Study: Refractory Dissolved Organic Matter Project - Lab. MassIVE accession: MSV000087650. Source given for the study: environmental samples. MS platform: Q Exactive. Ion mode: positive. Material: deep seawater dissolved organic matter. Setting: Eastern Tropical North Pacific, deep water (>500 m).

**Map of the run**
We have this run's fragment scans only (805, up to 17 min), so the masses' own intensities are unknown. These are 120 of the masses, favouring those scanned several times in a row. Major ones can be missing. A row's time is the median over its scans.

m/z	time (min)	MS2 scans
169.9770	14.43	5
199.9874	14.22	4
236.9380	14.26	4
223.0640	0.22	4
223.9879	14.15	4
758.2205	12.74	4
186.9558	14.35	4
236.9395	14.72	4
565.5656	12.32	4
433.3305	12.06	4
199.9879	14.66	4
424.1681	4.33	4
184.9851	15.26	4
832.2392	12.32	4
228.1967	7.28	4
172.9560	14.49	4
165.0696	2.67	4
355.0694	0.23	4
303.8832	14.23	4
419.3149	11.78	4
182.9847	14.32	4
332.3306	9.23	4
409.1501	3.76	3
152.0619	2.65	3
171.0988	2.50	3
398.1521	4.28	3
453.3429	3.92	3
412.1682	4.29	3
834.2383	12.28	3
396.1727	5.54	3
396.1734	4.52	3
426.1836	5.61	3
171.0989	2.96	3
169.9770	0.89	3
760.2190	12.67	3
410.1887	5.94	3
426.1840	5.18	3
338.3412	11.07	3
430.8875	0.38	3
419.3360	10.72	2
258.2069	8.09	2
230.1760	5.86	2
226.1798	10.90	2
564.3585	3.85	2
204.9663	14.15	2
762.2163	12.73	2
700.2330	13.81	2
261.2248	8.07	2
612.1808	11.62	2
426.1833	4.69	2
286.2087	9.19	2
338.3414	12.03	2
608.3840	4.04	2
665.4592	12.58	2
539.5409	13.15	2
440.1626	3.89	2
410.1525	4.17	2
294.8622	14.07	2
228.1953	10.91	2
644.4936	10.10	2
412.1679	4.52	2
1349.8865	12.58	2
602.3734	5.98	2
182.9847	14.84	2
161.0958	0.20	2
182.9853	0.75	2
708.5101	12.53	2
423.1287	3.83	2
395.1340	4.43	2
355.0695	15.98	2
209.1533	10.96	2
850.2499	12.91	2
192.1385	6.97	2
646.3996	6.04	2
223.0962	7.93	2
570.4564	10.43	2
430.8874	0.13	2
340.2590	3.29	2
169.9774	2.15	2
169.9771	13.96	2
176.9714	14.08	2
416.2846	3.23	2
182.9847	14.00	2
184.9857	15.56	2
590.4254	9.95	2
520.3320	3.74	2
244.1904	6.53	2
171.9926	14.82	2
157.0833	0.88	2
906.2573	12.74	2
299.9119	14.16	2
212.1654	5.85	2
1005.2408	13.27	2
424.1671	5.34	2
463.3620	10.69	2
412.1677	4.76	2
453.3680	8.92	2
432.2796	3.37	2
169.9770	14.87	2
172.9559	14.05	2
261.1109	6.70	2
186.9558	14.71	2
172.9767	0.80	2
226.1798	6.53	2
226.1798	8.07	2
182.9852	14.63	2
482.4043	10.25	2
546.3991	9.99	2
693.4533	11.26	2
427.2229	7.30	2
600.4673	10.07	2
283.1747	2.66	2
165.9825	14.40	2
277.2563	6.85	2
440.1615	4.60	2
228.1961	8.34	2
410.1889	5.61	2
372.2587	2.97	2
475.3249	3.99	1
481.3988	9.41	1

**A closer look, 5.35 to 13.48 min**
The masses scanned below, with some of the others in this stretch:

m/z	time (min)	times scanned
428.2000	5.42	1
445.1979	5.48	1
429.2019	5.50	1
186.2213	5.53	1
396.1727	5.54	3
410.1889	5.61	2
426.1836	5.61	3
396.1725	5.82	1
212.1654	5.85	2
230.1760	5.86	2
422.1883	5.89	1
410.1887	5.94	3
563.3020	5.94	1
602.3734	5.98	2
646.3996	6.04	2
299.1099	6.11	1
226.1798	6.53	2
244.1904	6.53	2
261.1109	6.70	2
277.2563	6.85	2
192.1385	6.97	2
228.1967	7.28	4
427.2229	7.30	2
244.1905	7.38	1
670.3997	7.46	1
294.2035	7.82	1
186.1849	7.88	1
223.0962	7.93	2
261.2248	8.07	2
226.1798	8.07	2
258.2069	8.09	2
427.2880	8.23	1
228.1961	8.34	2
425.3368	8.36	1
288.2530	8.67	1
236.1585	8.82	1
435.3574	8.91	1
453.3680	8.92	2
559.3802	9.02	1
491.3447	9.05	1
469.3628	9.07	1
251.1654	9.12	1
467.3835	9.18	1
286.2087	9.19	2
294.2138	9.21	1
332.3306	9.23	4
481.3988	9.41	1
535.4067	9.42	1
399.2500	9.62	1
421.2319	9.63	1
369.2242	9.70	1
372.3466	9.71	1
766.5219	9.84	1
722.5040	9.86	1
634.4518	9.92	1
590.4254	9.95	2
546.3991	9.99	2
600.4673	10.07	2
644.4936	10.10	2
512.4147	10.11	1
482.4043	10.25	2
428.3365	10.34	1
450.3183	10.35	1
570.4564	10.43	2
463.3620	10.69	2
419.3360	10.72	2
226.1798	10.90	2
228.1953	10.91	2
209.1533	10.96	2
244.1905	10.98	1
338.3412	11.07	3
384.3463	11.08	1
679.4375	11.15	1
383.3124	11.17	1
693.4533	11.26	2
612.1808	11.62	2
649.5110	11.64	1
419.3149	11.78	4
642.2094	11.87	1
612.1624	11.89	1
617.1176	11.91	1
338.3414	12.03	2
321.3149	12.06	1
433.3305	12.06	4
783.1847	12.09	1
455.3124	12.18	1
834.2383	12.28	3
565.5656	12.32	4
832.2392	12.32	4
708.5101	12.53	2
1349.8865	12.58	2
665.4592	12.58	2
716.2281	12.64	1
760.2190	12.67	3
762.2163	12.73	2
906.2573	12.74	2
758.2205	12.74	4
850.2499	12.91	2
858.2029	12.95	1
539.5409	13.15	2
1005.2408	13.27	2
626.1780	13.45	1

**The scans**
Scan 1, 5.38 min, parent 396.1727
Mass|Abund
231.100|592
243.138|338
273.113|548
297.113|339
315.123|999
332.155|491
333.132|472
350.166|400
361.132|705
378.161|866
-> Composition C20H27O8+; not identified further. What was isolated is the M+1 isotope of that ion.

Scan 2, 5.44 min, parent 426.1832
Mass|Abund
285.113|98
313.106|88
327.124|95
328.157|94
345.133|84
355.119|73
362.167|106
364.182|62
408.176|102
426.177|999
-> Best ion formula, uncertain: C21H29O9+. What was isolated is the M+1 isotope of that ion.

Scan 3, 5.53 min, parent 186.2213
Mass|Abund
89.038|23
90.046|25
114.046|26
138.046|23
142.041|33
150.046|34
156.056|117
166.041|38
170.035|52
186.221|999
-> Best ion formula, uncertain: C12H28N+. This spectrum alone may not be enough to confirm it.

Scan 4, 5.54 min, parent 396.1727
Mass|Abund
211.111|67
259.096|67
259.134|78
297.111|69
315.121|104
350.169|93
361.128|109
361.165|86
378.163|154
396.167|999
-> Best ion formula, uncertain: C20H27O8+. What was isolated is the M+1 isotope of that ion.

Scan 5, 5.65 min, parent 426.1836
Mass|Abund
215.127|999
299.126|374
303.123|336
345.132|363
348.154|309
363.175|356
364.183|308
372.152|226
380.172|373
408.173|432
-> Best ion formula, uncertain: C21H29O9+. What was isolated is the M+1 isotope of that ion.

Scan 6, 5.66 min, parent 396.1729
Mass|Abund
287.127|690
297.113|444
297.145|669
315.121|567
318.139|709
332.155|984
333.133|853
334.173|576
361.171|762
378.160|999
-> Best ion formula, uncertain: C20H27O8+. What was isolated is the M+1 isotope of that ion.

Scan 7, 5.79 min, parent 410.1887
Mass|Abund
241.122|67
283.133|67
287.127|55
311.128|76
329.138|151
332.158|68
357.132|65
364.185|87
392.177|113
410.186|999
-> Best ion formula, uncertain: C21H29O8+. What was isolated is the M+1 isotope of that ion.

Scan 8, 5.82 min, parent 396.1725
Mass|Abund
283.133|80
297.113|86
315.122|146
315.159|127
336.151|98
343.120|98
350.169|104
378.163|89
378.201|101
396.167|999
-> Best ion formula, uncertain: C20H27O8+. What was isolated is the M+1 isotope of that ion.

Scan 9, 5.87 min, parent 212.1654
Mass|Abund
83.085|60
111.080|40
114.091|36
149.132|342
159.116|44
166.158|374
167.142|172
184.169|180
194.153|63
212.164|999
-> Mass differences fit H2O to 194.153, CO to 184.169, CH3NO to 167.142, CH2O2 to 166.158. Low-mass fragments fit 167.142 C11H19O+, 166.158 C11H20N+, 149.132 C11H17+, 114.091 C6H12NO+, 111.080 C7H11O+, 83.085 C6H11+.

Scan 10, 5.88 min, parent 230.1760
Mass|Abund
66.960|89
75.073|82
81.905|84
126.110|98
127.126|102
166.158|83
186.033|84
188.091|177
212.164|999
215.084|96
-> Mass differences fit H2O to 212.164. Low-mass fragments fit 166.158 C11H20N+.

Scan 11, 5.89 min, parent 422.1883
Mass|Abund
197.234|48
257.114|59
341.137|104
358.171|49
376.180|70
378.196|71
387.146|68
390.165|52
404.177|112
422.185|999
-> Best ion formula, uncertain: C22H29O8+. What was isolated is the M+1 isotope of that ion.

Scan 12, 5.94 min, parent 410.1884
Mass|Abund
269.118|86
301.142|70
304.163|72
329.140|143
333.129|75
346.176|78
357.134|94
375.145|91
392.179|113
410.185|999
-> Best ion formula, uncertain: C21H29O8+. What was isolated is the M+1 isotope of that ion.

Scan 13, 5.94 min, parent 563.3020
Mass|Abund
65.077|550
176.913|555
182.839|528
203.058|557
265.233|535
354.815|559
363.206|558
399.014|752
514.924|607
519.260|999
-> Composition C25H48NaO12+; not identified further. This ion alone may not settle the call.

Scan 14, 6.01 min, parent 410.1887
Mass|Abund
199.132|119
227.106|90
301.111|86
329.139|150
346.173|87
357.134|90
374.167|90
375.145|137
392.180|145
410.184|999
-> Best ion formula, uncertain: C21H29O8+. What was isolated is the M+1 isotope of that ion.

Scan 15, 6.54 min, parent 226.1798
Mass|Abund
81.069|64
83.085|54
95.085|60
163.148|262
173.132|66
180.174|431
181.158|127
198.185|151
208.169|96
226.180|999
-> Composition C13H24NO2+; not identified further. (p = 1.00).
Assigned peaks: 81.069 C6H9+ loss of C7H15NO2; 83.085 C6H11+ loss of C7H13NO2; 95.085 C7H11+ loss of C6H13NO2; 163.148 C12H19+ loss of CH5NO2; 173.132 C13H17+ loss of 2 H2O + NH3; 180.174 C12H22N+ loss of CH2O2; 181.158 C12H21O+ loss of CH3NO; 198.185 C12H24NO+ loss of CO; 208.169 C13H22NO+ loss of H2O; 226.180 C13H24NO2+ precursor

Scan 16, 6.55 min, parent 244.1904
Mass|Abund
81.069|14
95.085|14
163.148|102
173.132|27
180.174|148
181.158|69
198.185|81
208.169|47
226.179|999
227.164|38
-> Ion C13H26NO3+, likely [M+H]+ of C13H25NO3; structure open. (p = 0.97).
Ranked candidates for C13H25NO3 [M+H]+: 13-amino-13-oxotridecanoic acid, NC(=O)CCCCCCCCCCCC(=O)O (in silico) 0.21; something else 0.79
Assigned peaks: 163.148 C12H19+; 180.174 C12H22N+ loss of CH2O2 + H2O; 181.158 C12H21O+ loss of CH5NO2; 198.185 C12H24NO+ loss of CH2O2; 208.169 C13H22NO+ loss of 2 H2O; 226.179 C13H24NO2+ loss of H2O

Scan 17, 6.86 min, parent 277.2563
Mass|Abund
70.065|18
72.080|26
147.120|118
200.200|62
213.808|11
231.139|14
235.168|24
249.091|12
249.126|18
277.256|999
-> Low-mass fragments fit 72.080 C4H10N+, 70.065 C4H8N+.

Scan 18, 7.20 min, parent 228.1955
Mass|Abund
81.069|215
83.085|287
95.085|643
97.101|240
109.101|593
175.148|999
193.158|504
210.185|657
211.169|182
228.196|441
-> Composition C13H26NO2+; not identified further. (p = 1.00).
Assigned peaks: 81.069 C6H9+ loss of C7H17NO2; 83.085 C6H11+ loss of C7H15NO2; 95.085 C7H11+ loss of C6H15NO2; 97.101 C7H13+ loss of C6H13NO2; 109.101 C8H13+ loss of C5H13NO2; 175.148 C13H19+ loss of 2 H2O + NH3; 193.158 C13H21O+ loss of H2O + NH3; 210.185 C13H24NO+ loss of H2O; 211.169 C13H23O2+ loss of NH3; 228.196 C13H26NO2+ precursor

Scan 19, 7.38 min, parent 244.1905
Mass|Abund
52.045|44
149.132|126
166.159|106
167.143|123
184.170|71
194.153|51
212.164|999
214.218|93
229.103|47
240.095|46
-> Composition C13H26NO3+; not identified further. A better scan would help confirm this. (p = 0.96).
Assigned peaks: 149.132 C11H17+; 166.159 C11H20N+ loss of C2H6O3; 167.143 C11H19O+ loss of C2H7NO2; 194.153 C12H20NO+; 212.164 C12H22NO2+ loss of CH4O

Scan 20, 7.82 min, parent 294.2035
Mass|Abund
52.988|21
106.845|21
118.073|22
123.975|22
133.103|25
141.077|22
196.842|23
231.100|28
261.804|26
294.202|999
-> Composition C15H29NNaO3+; not identified further. This ion alone may not settle the call.

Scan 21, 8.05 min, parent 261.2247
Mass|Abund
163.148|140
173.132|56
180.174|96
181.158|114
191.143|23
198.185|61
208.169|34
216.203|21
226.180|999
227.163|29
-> No confident match or formula.

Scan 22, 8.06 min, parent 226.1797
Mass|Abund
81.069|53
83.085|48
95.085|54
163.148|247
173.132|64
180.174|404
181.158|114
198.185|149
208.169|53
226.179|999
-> Composition C13H24NO2+; not identified further. (p = 1.00).
Assigned peaks: 81.069 C6H9+ loss of C7H15NO2; 83.085 C6H11+ loss of C7H13NO2; 95.085 C7H11+ loss of C6H13NO2; 163.148 C12H19+ loss of CH5NO2; 173.132 C13H17+ loss of 2 H2O + NH3; 180.174 C12H22N+ loss of CH2O2; 181.158 C12H21O+ loss of CH3NO; 198.185 C12H24NO+ loss of CO; 208.169 C13H22NO+ loss of H2O; 226.179 C13H24NO2+ precursor

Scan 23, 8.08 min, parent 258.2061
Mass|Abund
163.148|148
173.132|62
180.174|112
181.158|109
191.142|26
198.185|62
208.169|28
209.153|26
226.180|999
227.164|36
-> Ion C14H28NO3+, likely [M+H]+ of C14H27NO3; structure open. (p = 0.97).
Ranked candidates for C14H27NO3 [M+H]+: COC(=O)CCCCCCCCCCCC(N)=O (in silico) 0.09; 14-amino-14-oxotetradecanoic acid, NC(=O)CCCCCCCCCCCCC(=O)O (in silico) 0.03; something else 0.88
Assigned peaks: 163.148 C12H19+; 173.132 C13H17+; 180.174 C12H22N+ loss of C2H6O3; 181.158 C12H21O+ loss of C2H7NO2; 198.185 C12H24NO+ loss of C2H4O2; 226.180 C13H24NO2+ loss of CH4O

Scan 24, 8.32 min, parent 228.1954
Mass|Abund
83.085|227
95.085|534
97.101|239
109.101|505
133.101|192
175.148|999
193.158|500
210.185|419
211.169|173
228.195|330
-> Composition C13H26NO2+; not identified further. (p = 1.00).
Assigned peaks: 83.085 C6H11+ loss of C7H15NO2; 95.085 C7H11+ loss of C6H15NO2; 97.101 C7H13+ loss of C6H13NO2; 109.101 C8H13+ loss of C5H13NO2; 133.101 C10H13+; 175.148 C13H19+ loss of 2 H2O + NH3; 193.158 C13H21O+ loss of H2O + NH3; 210.185 C13H24NO+ loss of H2O; 211.169 C13H23O2+ loss of NH3; 228.195 C13H26NO2+ precursor

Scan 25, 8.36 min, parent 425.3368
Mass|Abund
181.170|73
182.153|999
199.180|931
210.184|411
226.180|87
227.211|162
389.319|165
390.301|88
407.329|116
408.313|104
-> Candidate ion formulas, none certain: C24H45N2O4+ 0.95. If right, neutral C24H44N2O4, [M+H]+. If C24H45N2O4+: assigned product ions: 227.211 C13H27N2O+, 226.180 C13H24NO2+, 210.184 C13H24NO+, 199.180 C11H23N2O+, 182.153 C11H20NO+, 181.170 C11H21N2+.

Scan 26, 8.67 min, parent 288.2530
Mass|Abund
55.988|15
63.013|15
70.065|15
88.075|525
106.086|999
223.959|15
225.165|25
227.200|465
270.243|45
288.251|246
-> Lauryl diethanolamide, C16H33NO3, [M+H]+, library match (level 2). SMILES CCCCCCCCCCCC(=O)N(CCO)CCO Chain, branch and double-bond positions are not determined.
Assigned peaks: 70.065 C4H8N+; 88.075 C4H10NO+; 106.086 C4H12NO2+ loss of C12H22O; 227.200 C14H27O2+ loss of C2H7NO; 270.243 C16H32NO2+ loss of H2O; 288.251 C16H34NO3+ precursor

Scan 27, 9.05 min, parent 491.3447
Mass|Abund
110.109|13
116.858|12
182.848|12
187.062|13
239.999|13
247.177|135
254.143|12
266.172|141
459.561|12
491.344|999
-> Ion C26H48N2NaO5+, likely [M+Na]+ of C26H48N2O5; structure open. A better scan would help confirm this. (p = 0.90).
Assigned peaks: 247.177 C13H24N2NaO+; 266.172 C13H25NNaO3+; 491.344 C26H48N2NaO5+ precursor

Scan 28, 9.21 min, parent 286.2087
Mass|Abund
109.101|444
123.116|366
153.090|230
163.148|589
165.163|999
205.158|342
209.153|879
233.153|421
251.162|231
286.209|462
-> Unknown.

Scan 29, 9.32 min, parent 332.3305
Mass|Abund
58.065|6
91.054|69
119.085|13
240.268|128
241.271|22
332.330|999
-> Benzyl-dimethyl-tetradecylammonium, CCCCCCCCCCCCCC[N+](C)(C)Cc1ccccc1 or a close isomer (C23H42N, [M]+). (p = 0.97).
Assigned peaks: 58.065 C3H8N+; 91.054 C7H7+; 119.085 C9H11+; 240.268 C16H34N+ loss of C7H8; 332.330 C23H42N+ precursor

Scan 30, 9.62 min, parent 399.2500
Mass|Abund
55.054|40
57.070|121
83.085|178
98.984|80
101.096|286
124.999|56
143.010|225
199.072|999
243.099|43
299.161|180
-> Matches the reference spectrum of Tri(butoxyethyl)phosphate. Formula C18H39O7P, ion [M+H]+, structure CCCCOCCOP(=O)(OCCOCCCC)OCCOCCCC.
Assigned peaks: 57.070 C4H9+; 83.085 C6H11+; 98.984 H4O4P+; 101.096 C6H13O+; 124.999 C2H6O4P+; 143.010 C2H8O5P+; 199.072 C6H16O5P+; 243.099 C8H20O6P+ loss of C10H20O; 299.161 C12H28O6P+ loss of C6H12O

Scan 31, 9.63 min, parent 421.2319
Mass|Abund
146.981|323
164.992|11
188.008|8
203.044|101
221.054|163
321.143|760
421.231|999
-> Comes out with scan 30, and together they fit one molecule, C18H39O7P, as [M+H]+ there and [M+Na]+ here. That would make the ion C18H39NaO7P+.
Ranked candidates for C18H39O7P [M+Na]+: Tri(butoxyethyl)phosphate, CCCCOCCOP(=O)(OCCOCCCC)OCCOCCCC 0.17; something else 0.83
Assigned peaks: 146.981 C2H5NaO4P+; 203.044 C6H13NaO4P+; 221.054 C6H15NaO5P+; 321.143 C12H27NaO6P+ loss of C6H12O; 421.231 C18H39NaO7P+ precursor

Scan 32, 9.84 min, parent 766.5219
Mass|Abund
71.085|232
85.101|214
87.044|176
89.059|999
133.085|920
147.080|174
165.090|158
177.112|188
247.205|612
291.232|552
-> Low-mass fragments fit 165.090 C10H13O2+, 133.085 C6H13O3+, 89.059 C4H9O2+, 87.044 C4H7O2+, 85.101 C6H13+, 71.085 C5H11+.

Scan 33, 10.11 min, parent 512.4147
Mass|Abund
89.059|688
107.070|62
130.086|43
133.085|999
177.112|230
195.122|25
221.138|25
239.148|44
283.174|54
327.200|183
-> Ion C26H58NO8+, likely [M+NH4]+ of C26H54O8; structure open. (p = 0.95).
Assigned peaks: 89.059 C4H9O2+; 107.070 C4H11O3+; 133.085 C6H13O3+; 177.112 C8H17O4+; 239.148 C10H23O6+; 283.174 C12H27O7+; 327.200 C14H31O8+ loss of C12H27N

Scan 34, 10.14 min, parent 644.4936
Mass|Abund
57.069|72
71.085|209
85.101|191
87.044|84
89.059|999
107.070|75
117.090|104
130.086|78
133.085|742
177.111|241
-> Ion C32H70NO11+, likely [M+NH4]+ of C32H66O11; structure open. (p = 0.97).
Ranked candidates for C32H66O11 [M+NH4]+: CCCCCCCCCCCCOCCOCCOCCOCCOCCOCCOCCOCCOCCOCCO 0.53; something else 0.47
Assigned peaks: 57.069 C4H9+; 71.085 C5H11+; 85.101 C6H13+; 87.044 C4H7O2+; 89.059 C4H9O2+; 107.070 C4H11O3+; 117.090 C6H13O2+; 133.085 C6H13O3+; 177.111 C8H17O4+

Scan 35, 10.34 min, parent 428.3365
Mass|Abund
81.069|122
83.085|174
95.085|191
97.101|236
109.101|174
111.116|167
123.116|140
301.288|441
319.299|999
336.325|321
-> Composition C24H46NO5+; not identified further. (p = 0.96).
Assigned peaks: 81.069 C6H9+; 83.085 C6H11+; 95.085 C7H11+; 97.101 C7H13+; 109.101 C8H13+; 111.116 C8H15+; 123.116 C9H15+; 301.288 C22H37+; 319.299 C22H39O+ loss of C2H7NO4; 336.325 C22H42NO+ loss of C2H4O4

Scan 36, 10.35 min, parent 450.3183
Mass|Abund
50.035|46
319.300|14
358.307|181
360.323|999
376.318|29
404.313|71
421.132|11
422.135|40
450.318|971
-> Composition C24H45NNaO5+; not identified further. This ion alone may not settle the call. (p = 0.94).
Assigned peaks: 358.307 C22H41NNaO+ loss of C2H4O4; 360.323 C22H43NNaO+ loss of C2H2O4; 404.313 C23H43NNaO3+ loss of CH2O2; 450.318 C24H45NNaO5+ precursor

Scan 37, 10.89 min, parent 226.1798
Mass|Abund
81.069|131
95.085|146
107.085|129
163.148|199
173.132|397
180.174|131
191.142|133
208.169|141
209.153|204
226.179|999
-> Level 3: related to the [M+H-H2O]+ ion of Brassylic acid, O=C(O)CCCCCCCCCCCC(=O)O, with +HN -O (-0.9840 Da). That gives C13H24NO2+. The link is tentative.
Assigned peaks: 81.069 C6H9+ loss of C7H15NO2; 95.085 C7H11+ loss of C6H13NO2; 107.085 C8H11+ loss of C5H13NO2; 163.148 C12H19+ loss of CH5NO2; 173.132 C13H17+ loss of 2 H2O + NH3; 180.174 C12H22N+ loss of CH2O2; 191.142 C13H19O+ loss of H2O + NH3; 208.169 C13H22NO+ loss of H2O; 209.153 C13H21O2+ loss of NH3; 226.179 C13H24NO2+ precursor

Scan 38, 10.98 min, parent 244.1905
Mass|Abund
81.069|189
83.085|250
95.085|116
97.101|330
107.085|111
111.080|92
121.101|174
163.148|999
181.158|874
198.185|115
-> Composition C13H26NO3+; not identified further. (p = 1.00).
Assigned peaks: 81.069 C6H9+ loss of C7H17NO3; 83.085 C6H11+ loss of C7H15NO3; 95.085 C7H11+ loss of C6H15NO3; 97.101 C7H13+ loss of C6H13NO3; 107.085 C8H11+; 111.080 C7H11O+ loss of C6H15NO2; 121.101 C9H13+; 163.148 C12H19+; 181.158 C12H21O+ loss of CH5NO2; 198.185 C12H24NO+ loss of CH2O2

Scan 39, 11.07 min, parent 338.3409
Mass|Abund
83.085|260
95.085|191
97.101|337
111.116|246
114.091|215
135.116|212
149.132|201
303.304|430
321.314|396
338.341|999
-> Composition C22H44NO+; not identified further. (p = 1.00).
Assigned peaks: 83.085 C6H11+; 95.085 C7H11+; 97.101 C7H13+; 111.116 C8H15+; 114.091 C6H12NO+; 135.116 C10H15+; 149.132 C11H17+; 303.304 C22H39+ loss of H2O + NH3; 321.314 C22H41O+ loss of NH3; 338.341 C22H44NO+ precursor

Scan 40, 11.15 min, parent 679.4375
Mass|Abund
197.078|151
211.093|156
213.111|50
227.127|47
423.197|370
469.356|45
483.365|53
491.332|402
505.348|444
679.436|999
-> Best ion formula, uncertain: C36H64NaO10+.
Assigned peaks: 197.078 C8H14NaO4+; 211.093 C9H16NaO4+; 213.111 C11H17O4+; 227.127 C12H19O4+; 423.197 C20H32NaO8+; 483.365 C28H51O6+ loss of C8H13NaO4; 491.332 C27H48NaO6+ loss of C9H16O4; 505.348 C28H50NaO6+ loss of C8H14O4; 679.436 C36H64NaO10+ precursor

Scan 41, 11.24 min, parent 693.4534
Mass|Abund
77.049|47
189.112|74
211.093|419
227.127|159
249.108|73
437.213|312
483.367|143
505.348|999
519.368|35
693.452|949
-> Best ion formula, uncertain: C37H66NaO10+.
Assigned peaks: 189.112 C9H17O4+; 211.093 C9H16NaO4+; 227.127 C12H19O4+; 249.108 C12H18NaO4+; 437.213 C21H34NaO8+; 483.367 C28H51O6+; 505.348 C28H50NaO6+ loss of C9H16O4; 693.452 C37H66NaO10+ precursor

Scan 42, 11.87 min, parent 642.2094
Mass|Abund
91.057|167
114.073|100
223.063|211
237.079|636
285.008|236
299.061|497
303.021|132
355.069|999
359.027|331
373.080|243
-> Reads as siloxane background ion. (p = 0.95)

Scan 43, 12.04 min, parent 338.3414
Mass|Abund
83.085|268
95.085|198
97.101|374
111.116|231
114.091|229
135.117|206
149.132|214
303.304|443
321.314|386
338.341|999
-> Ion C22H44NO+, likely [M+H]+ of C22H43NO; structure open. (p = 0.99). Likely class: Fatty Acyls.
Assigned peaks: 83.085 C6H11+; 95.085 C7H11+; 97.101 C7H13+; 111.116 C8H15+; 114.091 C6H12NO+; 135.117 C10H15+; 149.132 C11H17+; 303.304 C22H39+ loss of H2O + NH3; 321.314 C22H41O+ loss of NH3; 338.341 C22H44NO+ precursor

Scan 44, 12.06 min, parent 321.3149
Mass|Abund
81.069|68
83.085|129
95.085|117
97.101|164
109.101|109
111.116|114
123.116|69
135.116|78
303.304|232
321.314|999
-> Comes out with scan 43, and together they fit one molecule, C22H43NO, as [M+H]+ there and [M+H-NH3]+ here. So this ion is probably C22H41O+.
Assigned peaks: 81.069 C6H9+; 83.085 C6H11+; 95.085 C7H11+; 97.101 C7H13+; 109.101 C8H13+; 111.116 C8H15+; 123.116 C9H15+ loss of C13H26O; 135.116 C10H15+ loss of C12H26O; 303.304 C22H39+ loss of H2O; 321.314 C22H41O+ precursor

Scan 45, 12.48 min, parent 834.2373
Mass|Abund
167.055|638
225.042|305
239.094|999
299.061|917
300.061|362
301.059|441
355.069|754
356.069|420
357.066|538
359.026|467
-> No annotation.

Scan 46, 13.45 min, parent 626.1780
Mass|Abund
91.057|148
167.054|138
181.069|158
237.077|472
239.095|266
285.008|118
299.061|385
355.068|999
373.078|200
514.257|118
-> Reads as siloxane background ion. (p = 0.95)

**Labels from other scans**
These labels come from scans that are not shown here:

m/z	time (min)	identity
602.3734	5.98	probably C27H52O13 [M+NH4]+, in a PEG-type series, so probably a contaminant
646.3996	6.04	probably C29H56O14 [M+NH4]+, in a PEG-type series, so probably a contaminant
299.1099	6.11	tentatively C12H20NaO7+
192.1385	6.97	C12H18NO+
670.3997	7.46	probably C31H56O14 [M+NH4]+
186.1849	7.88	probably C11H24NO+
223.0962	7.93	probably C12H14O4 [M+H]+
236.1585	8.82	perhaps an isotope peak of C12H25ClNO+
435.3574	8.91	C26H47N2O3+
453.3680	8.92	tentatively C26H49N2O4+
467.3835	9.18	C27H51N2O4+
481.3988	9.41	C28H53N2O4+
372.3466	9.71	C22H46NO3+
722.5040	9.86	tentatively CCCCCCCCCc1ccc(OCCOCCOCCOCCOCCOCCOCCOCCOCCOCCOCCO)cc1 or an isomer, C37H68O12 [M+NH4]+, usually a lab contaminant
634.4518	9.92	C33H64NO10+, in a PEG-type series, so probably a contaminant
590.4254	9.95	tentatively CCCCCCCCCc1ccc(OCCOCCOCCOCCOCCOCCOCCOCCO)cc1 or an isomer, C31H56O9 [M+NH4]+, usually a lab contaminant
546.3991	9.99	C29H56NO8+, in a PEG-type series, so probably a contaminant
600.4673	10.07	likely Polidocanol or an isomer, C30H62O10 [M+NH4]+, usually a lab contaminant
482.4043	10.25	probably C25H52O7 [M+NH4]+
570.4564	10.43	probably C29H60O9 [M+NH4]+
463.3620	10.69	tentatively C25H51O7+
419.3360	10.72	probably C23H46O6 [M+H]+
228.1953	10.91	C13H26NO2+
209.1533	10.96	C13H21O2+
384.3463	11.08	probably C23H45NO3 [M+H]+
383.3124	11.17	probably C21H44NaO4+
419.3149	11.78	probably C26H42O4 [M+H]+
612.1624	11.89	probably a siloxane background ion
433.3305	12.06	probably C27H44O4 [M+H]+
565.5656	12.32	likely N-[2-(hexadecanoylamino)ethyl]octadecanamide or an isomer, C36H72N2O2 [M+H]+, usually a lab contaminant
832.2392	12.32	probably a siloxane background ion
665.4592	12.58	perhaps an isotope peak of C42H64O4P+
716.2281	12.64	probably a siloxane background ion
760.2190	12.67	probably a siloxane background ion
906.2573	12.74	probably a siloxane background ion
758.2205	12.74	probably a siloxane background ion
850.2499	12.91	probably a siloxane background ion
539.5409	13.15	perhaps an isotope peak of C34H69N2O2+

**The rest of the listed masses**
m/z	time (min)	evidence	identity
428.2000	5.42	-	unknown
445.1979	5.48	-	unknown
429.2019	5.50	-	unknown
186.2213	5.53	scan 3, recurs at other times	tentatively C12H28N+ (perhaps background, or a peak's tail)
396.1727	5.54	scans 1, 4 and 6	perhaps an isotope peak of C20H27O8+
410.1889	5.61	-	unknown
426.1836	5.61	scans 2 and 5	perhaps an isotope peak of C21H29O9+
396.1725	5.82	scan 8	perhaps an isotope peak of C20H27O8+
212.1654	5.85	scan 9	unknown
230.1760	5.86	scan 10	unknown
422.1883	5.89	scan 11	perhaps an isotope peak of C22H29O8+
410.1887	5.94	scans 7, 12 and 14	perhaps an isotope peak of C21H29O8+
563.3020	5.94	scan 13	probably C25H48NaO12+
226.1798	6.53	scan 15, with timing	probably [M+H-H2O]+ of the molecule that gives 244.1904 (C13H25NO3)
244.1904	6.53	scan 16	probably C13H25NO3 [M+H]+
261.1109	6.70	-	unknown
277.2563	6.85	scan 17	unknown
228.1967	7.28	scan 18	C13H26NO2+
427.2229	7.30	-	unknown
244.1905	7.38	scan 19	probably C13H26NO3+
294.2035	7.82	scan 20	probably C15H29NNaO3+
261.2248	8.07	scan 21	unknown
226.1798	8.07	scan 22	C13H24NO2+
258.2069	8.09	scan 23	probably C14H27NO3 [M+H]+
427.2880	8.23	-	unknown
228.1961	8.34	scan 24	C13H26NO2+
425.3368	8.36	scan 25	unknown
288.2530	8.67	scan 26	putatively Lauryl diethanolamide or an isomer, C16H33NO3 [M+H]+, usually a lab contaminant
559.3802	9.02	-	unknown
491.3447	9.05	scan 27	probably C26H48N2O5 [M+Na]+
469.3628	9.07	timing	probably [M+H]+ of the molecule that gives 491.3447 (C26H48N2O5)
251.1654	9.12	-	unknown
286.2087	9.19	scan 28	unknown
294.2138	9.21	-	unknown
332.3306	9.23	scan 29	Benzyl-dimethyl-tetradecylammonium or an isomer, C23H42N [M]+, usually a lab contaminant
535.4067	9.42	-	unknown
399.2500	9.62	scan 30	putatively Tri(butoxyethyl)phosphate, C18H39O7P [M+H]+, usually a lab contaminant
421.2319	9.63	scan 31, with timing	probably [M+Na]+ of the molecule that gives 399.2500 (putatively Tri(butoxyethyl)phosphate), usually a lab contaminant
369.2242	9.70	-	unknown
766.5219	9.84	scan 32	unknown
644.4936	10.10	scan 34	probably C32H66O11 [M+NH4]+, in a PEG-type series, so probably a contaminant
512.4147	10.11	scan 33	probably C26H54O8 [M+NH4]+, in a PEG-type series, so probably a contaminant
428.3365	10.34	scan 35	C24H46NO5+
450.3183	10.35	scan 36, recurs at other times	probably C24H45NNaO5+ (perhaps background, or a peak's tail)
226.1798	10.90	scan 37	C13H24NO2+
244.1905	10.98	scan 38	C13H26NO3+
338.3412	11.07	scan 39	C22H44NO+
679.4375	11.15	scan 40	tentatively C36H64NaO10+
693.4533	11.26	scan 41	tentatively C37H66NaO10+
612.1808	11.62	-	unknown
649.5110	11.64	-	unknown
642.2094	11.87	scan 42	probably a siloxane background ion
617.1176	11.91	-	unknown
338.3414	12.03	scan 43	probably C22H43NO [M+H]+
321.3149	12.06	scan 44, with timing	probably [M+H-NH3]+ of the molecule that gives 338.3414 (C22H43NO)
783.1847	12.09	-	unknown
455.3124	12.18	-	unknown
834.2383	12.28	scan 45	unknown
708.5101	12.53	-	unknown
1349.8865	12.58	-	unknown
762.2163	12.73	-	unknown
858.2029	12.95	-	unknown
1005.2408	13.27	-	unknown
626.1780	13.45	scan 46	probably a siloxane background ion

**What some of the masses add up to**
- At 6.53 min, 2 masses probably come from one molecule, C13H25NO3: 244.1904 [M+H]+ and 226.1798 [M+H-H2O]+.
- At 9.05 min, 2 masses probably come from one molecule, C26H48N2O5: 491.3447 [M+Na]+ and 469.3628 [M+H]+.
- At 9.62 min, 2 masses probably come from one molecule, putatively Tri(butoxyethyl)phosphate (C18H39O7P), usually a lab contaminant: 399.2500 [M+H]+ and 421.2319 [M+Na]+.
- At 12.03 min, 2 masses probably come from one molecule, C22H43NO: 338.3414 [M+H]+ and 321.3149 [M+H-NH3]+.